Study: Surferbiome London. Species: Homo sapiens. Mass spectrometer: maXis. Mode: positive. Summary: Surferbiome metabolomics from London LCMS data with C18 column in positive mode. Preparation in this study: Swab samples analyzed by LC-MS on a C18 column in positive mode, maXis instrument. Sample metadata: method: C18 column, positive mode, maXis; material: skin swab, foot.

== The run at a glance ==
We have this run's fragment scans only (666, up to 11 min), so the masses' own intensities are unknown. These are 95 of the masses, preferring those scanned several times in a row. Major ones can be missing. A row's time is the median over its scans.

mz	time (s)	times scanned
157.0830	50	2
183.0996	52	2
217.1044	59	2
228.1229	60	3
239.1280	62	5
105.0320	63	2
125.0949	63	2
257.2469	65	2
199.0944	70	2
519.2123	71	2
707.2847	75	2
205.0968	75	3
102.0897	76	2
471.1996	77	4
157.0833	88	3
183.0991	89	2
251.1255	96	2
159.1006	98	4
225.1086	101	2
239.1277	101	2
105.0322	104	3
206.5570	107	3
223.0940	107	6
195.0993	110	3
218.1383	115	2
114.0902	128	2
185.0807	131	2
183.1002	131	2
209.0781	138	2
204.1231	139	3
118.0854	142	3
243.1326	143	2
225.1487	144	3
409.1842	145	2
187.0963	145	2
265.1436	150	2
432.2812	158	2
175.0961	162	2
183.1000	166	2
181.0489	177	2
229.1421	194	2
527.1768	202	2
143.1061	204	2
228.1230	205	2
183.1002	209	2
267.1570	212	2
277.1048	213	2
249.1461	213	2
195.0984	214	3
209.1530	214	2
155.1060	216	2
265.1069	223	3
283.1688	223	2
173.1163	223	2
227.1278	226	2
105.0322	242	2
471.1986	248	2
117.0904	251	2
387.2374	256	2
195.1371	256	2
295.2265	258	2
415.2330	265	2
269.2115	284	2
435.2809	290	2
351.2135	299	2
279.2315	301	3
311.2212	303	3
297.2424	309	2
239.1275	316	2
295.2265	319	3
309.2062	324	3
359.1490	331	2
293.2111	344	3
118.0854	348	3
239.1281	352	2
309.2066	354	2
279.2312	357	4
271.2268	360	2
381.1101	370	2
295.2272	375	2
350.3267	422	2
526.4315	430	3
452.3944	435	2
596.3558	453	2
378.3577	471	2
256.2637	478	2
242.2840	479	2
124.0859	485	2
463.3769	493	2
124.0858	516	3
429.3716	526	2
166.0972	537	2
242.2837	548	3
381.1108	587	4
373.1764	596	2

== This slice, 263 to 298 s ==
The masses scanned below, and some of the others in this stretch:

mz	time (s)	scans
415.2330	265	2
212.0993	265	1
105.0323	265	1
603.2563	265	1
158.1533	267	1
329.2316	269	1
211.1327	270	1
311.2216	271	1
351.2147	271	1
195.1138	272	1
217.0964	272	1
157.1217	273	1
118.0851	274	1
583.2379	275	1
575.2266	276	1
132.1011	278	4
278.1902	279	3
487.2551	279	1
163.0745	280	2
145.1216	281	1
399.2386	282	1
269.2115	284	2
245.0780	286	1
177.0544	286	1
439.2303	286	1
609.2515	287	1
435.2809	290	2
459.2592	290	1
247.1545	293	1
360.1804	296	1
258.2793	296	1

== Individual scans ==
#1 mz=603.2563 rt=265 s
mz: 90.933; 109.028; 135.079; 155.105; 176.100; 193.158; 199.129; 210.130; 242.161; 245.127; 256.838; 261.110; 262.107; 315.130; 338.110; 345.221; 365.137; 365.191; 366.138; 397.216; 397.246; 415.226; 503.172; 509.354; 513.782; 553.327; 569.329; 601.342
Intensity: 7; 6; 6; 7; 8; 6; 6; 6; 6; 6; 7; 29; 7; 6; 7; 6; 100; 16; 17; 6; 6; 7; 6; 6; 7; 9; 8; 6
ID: Best ion formula, uncertain: C33H40NaO9+.
Peak formulas, by exact mass:
- 397.246 C27H34NaO+
- 365.191 C18H30NaO6+
- 345.221 C25H29O+
- 261.110 C15H17O4+
- 199.129 C9H20NaO3+
- 193.158 C13H21O+
- 155.105 C7H16NaO2+
- 109.028 C6H5O2+

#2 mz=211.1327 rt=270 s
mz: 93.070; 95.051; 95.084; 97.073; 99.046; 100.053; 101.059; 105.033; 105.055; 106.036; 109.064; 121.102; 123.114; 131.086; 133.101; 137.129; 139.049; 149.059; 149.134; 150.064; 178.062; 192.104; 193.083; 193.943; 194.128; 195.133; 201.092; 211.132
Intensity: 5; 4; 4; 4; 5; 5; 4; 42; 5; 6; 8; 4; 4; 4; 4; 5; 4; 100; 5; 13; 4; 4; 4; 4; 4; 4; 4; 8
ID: The ion is C12H19O3+.
Structure candidates for C12H18O3 [M+H]+, most likely first:
- Jasmonic acid, CCC=CCC1C(=O)CCC1CC(=O)O 8%
- CC(=O)OC1C(=O)C(C)C2CC1C2(C)C 4%
- none of these 88%
Peak formulas, by exact mass:
- 211.132 precursor
- 149.059 C9H9O2+
- 133.101 C10H13+
- 121.102 C9H13+
- 109.064 C7H9O+
- 105.033 C7H5O+
- 101.059 C5H9O2+
- 93.070 C7H9+

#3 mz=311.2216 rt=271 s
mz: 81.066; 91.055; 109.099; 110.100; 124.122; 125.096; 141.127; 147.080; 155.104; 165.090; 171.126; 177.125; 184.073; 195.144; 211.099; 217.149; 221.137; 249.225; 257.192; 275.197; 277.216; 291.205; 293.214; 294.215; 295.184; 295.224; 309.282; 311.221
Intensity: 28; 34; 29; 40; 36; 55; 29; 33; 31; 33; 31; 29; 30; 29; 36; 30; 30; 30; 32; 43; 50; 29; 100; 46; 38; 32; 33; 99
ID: C18H31O4+; most likely C18H30O4 as [M+H]+. No structure assigned. Some main peaks are unassigned, so the spectrum may be mixed.

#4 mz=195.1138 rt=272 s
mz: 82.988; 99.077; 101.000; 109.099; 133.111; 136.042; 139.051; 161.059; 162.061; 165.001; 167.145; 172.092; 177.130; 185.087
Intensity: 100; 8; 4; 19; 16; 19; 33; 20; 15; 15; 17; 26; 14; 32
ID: Best ion formula, uncertain: C8H20O3P+. The call may need more than this one scan.

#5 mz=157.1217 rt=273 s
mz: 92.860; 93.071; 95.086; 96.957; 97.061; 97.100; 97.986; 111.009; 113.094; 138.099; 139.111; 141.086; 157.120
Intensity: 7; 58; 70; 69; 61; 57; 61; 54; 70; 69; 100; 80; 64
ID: Best ion formula, uncertain: C9H17O2+. Some main peaks are unassigned, so the spectrum may be mixed.

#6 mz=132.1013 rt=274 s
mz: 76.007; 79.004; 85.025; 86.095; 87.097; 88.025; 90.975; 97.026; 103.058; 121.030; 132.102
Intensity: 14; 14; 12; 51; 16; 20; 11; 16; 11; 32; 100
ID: Best ion formula, uncertain: C6H14NO2+.

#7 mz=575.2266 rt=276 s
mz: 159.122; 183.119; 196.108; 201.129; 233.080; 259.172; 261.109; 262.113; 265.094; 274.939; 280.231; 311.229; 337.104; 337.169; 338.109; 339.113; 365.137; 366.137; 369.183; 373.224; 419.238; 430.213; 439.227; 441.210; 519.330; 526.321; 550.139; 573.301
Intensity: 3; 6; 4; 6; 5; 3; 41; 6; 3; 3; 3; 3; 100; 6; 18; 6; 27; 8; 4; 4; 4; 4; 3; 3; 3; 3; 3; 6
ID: C31H36NaO9+; most likely C31H36O9 as [M+Na]+. No structure assigned.
Peak formulas, by exact mass:
- 261.109 C13H18NaO4+
- 233.080 C13H13O4+

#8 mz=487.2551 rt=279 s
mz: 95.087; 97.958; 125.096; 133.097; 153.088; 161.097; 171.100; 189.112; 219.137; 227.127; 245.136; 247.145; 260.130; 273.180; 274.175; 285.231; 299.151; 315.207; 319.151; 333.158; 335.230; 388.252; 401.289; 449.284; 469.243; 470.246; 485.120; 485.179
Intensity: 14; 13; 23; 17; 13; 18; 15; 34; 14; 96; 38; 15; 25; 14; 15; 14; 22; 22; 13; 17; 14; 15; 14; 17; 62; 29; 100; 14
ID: Losses from the precursor: H2O to 469.243. By mass alone: 133.097 C5H13N2O2+.

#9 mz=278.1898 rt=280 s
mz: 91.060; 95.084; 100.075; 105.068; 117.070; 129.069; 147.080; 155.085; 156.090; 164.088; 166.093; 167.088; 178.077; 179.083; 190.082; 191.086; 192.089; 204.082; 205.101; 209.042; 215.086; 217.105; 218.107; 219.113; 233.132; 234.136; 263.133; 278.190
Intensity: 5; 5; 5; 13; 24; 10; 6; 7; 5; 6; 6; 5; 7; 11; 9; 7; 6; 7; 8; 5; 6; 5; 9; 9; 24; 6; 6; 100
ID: The ion is C20H24N+.

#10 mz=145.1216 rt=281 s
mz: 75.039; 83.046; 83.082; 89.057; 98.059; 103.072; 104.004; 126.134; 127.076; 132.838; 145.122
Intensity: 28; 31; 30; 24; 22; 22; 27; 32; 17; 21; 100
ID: The ion is C8H17O2+. A better scan would help confirm this. Some main peaks are unassigned, so the spectrum may be mixed.

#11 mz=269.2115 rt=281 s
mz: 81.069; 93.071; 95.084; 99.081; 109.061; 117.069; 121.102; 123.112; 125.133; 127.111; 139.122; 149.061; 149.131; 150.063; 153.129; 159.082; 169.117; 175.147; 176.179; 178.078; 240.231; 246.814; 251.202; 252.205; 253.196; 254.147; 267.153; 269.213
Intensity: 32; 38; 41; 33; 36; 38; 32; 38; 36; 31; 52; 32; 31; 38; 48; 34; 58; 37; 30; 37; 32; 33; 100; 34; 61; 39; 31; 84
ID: By mass alone: 149.131 C11H17+, 127.111 C8H15O+, 121.102 C9H13+, 99.081 C6H11O+, 81.069 C6H9+.

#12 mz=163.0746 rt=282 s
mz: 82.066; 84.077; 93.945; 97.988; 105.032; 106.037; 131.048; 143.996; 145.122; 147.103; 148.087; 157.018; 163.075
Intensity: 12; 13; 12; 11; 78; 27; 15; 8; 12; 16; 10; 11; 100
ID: The ion is C10H11O2+. A better scan would help confirm this. Some main peaks are unassigned, so the spectrum may be mixed.

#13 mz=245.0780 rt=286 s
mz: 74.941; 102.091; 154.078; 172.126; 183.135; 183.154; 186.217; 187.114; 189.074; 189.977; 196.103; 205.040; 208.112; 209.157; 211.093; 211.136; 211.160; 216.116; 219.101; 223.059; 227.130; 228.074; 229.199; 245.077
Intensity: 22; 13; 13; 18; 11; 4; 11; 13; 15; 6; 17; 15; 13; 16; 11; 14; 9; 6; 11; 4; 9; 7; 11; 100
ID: Best ion formula, uncertain: C12H14NaO4+. A better scan would help confirm this. Some main peaks are unassigned, so the spectrum may be mixed.

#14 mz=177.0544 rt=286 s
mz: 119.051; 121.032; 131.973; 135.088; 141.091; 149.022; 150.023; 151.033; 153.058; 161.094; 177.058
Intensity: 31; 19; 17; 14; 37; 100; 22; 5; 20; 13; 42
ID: The ion is C10H9O3+. A better scan would help confirm this.

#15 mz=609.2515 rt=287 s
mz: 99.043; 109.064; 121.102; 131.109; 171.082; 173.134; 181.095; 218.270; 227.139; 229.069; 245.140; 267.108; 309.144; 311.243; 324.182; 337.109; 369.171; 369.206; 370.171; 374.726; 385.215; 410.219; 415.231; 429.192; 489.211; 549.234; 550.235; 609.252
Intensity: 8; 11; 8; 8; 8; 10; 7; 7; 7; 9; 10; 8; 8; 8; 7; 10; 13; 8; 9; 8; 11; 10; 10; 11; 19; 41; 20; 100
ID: Best ion formula, uncertain: C28H42NaO13+. A better scan would help confirm this.
Peak formulas, by exact mass:
- 609.252 precursor
- 549.234 C28H37O11+
- 489.211 C26H33O9+
- 385.215 C27H29O2+
- 369.206 C23H29O4+
- 337.109 C11H22NaO10+
- 309.144 C18H22NaO3+
- 267.108 C10H19O8+
- 229.069 C10H13O6+
- 227.139 C14H20NaO+
- 121.102 C9H13+
- 109.064 C7H9O+
- 99.043 C5H7O2+

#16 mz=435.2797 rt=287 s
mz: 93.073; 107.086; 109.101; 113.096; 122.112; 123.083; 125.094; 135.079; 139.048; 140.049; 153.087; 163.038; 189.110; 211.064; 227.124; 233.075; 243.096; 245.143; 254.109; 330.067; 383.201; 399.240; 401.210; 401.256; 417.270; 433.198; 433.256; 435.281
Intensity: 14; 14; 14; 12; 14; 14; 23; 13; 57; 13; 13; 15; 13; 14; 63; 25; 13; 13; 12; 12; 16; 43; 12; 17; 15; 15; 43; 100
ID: By mass alone: 113.096 C7H13O+, 109.101 C8H13+, 107.086 C8H11+.

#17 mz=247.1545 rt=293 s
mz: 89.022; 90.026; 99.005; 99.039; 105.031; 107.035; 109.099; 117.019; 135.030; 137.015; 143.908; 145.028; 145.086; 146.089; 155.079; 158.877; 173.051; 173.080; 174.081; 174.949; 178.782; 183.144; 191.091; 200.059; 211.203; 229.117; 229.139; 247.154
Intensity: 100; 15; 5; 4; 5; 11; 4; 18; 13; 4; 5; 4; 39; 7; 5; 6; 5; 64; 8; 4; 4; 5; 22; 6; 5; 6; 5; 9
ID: The ion is C12H23O5+. A better scan would help confirm this.
Structure candidates for C12H22O5 [M+H]+, most likely first:
- butyl 2-(2-butoxy-2-oxoethoxy)acetate, CCCCOC(=O)COCC(=O)OCCCC 16%
- dibutyl (s)-malate, CCCCOC(=O)CC(O)C(=O)OCCCC 4%
- none of these 80%
Peak formulas, by exact mass:
- 247.154 precursor
- 191.091 C8H15O5+
- 173.080 C8H13O4+
- 145.086 C7H13O3+
- 89.022 C3H5O3+

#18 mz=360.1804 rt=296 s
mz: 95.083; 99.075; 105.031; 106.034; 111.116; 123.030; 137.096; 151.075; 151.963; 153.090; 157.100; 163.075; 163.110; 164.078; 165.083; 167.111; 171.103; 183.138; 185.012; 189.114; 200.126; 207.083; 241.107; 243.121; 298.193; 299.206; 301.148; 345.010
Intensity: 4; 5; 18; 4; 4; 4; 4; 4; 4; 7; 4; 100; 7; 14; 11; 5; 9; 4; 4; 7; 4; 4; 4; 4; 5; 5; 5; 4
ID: Best ion formula, uncertain: C20H26NO5+.
Peak formulas, by exact mass:
- 241.107 C12H17O5+
- 163.075 C10H11O2+
- 153.090 C9H13O2+

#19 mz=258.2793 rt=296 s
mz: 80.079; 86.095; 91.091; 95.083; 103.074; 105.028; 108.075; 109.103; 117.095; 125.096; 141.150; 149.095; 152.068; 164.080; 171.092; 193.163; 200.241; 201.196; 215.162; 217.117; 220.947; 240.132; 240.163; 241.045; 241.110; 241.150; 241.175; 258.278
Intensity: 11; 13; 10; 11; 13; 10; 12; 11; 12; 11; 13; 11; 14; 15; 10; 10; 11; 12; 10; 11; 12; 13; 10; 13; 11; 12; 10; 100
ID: Best ion formula, uncertain: C16H36NO+. Some main peaks are unassigned, so the spectrum may be mixed.

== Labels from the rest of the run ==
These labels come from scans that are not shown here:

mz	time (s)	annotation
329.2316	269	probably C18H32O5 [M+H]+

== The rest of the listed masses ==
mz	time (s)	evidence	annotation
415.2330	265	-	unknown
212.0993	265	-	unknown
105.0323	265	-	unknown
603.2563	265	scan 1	tentatively C33H40NaO9+
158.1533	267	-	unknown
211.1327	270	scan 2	C12H19O3+
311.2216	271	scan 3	probably C18H30O4 [M+H]+ (the spectrum may be mixed)
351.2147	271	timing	probably [M+Na]+ of the molecule that gives 329.2316 (C18H32O5)
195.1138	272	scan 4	tentatively C8H20O3P+
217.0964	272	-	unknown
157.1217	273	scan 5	tentatively C9H17O2+ (the spectrum may be mixed)
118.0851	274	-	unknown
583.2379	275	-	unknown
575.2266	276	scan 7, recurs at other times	probably C31H36O9 [M+Na]+ (perhaps background, or a peak's tail)
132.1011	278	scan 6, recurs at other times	tentatively C6H14NO2+ (perhaps background, or a peak's tail)
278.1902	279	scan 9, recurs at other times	probably C20H24N+ (perhaps background, or a peak's tail)
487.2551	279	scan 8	unknown
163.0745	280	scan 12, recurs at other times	probably C10H11O2+ (the spectrum may be mixed) (perhaps background, or a peak's tail)
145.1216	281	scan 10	probably C8H17O2+ (the spectrum may be mixed)
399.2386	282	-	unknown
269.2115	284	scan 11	unknown
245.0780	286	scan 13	tentatively C12H14NaO4+ (the spectrum may be mixed)
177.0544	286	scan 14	probably C10H9O3+
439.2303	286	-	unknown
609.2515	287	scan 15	tentatively C28H42NaO13+
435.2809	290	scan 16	unknown
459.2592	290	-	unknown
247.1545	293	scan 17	probably C12H23O5+
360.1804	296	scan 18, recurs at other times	tentatively C20H26NO5+ (perhaps background, or a peak's tail)
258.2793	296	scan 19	tentatively C16H36NO+ (the spectrum may be mixed)

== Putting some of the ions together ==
- At 269 s, 2 masses probably come from one molecule, C18H32O5: 329.2316 [M+H]+ and 351.2147 [M+Na]+.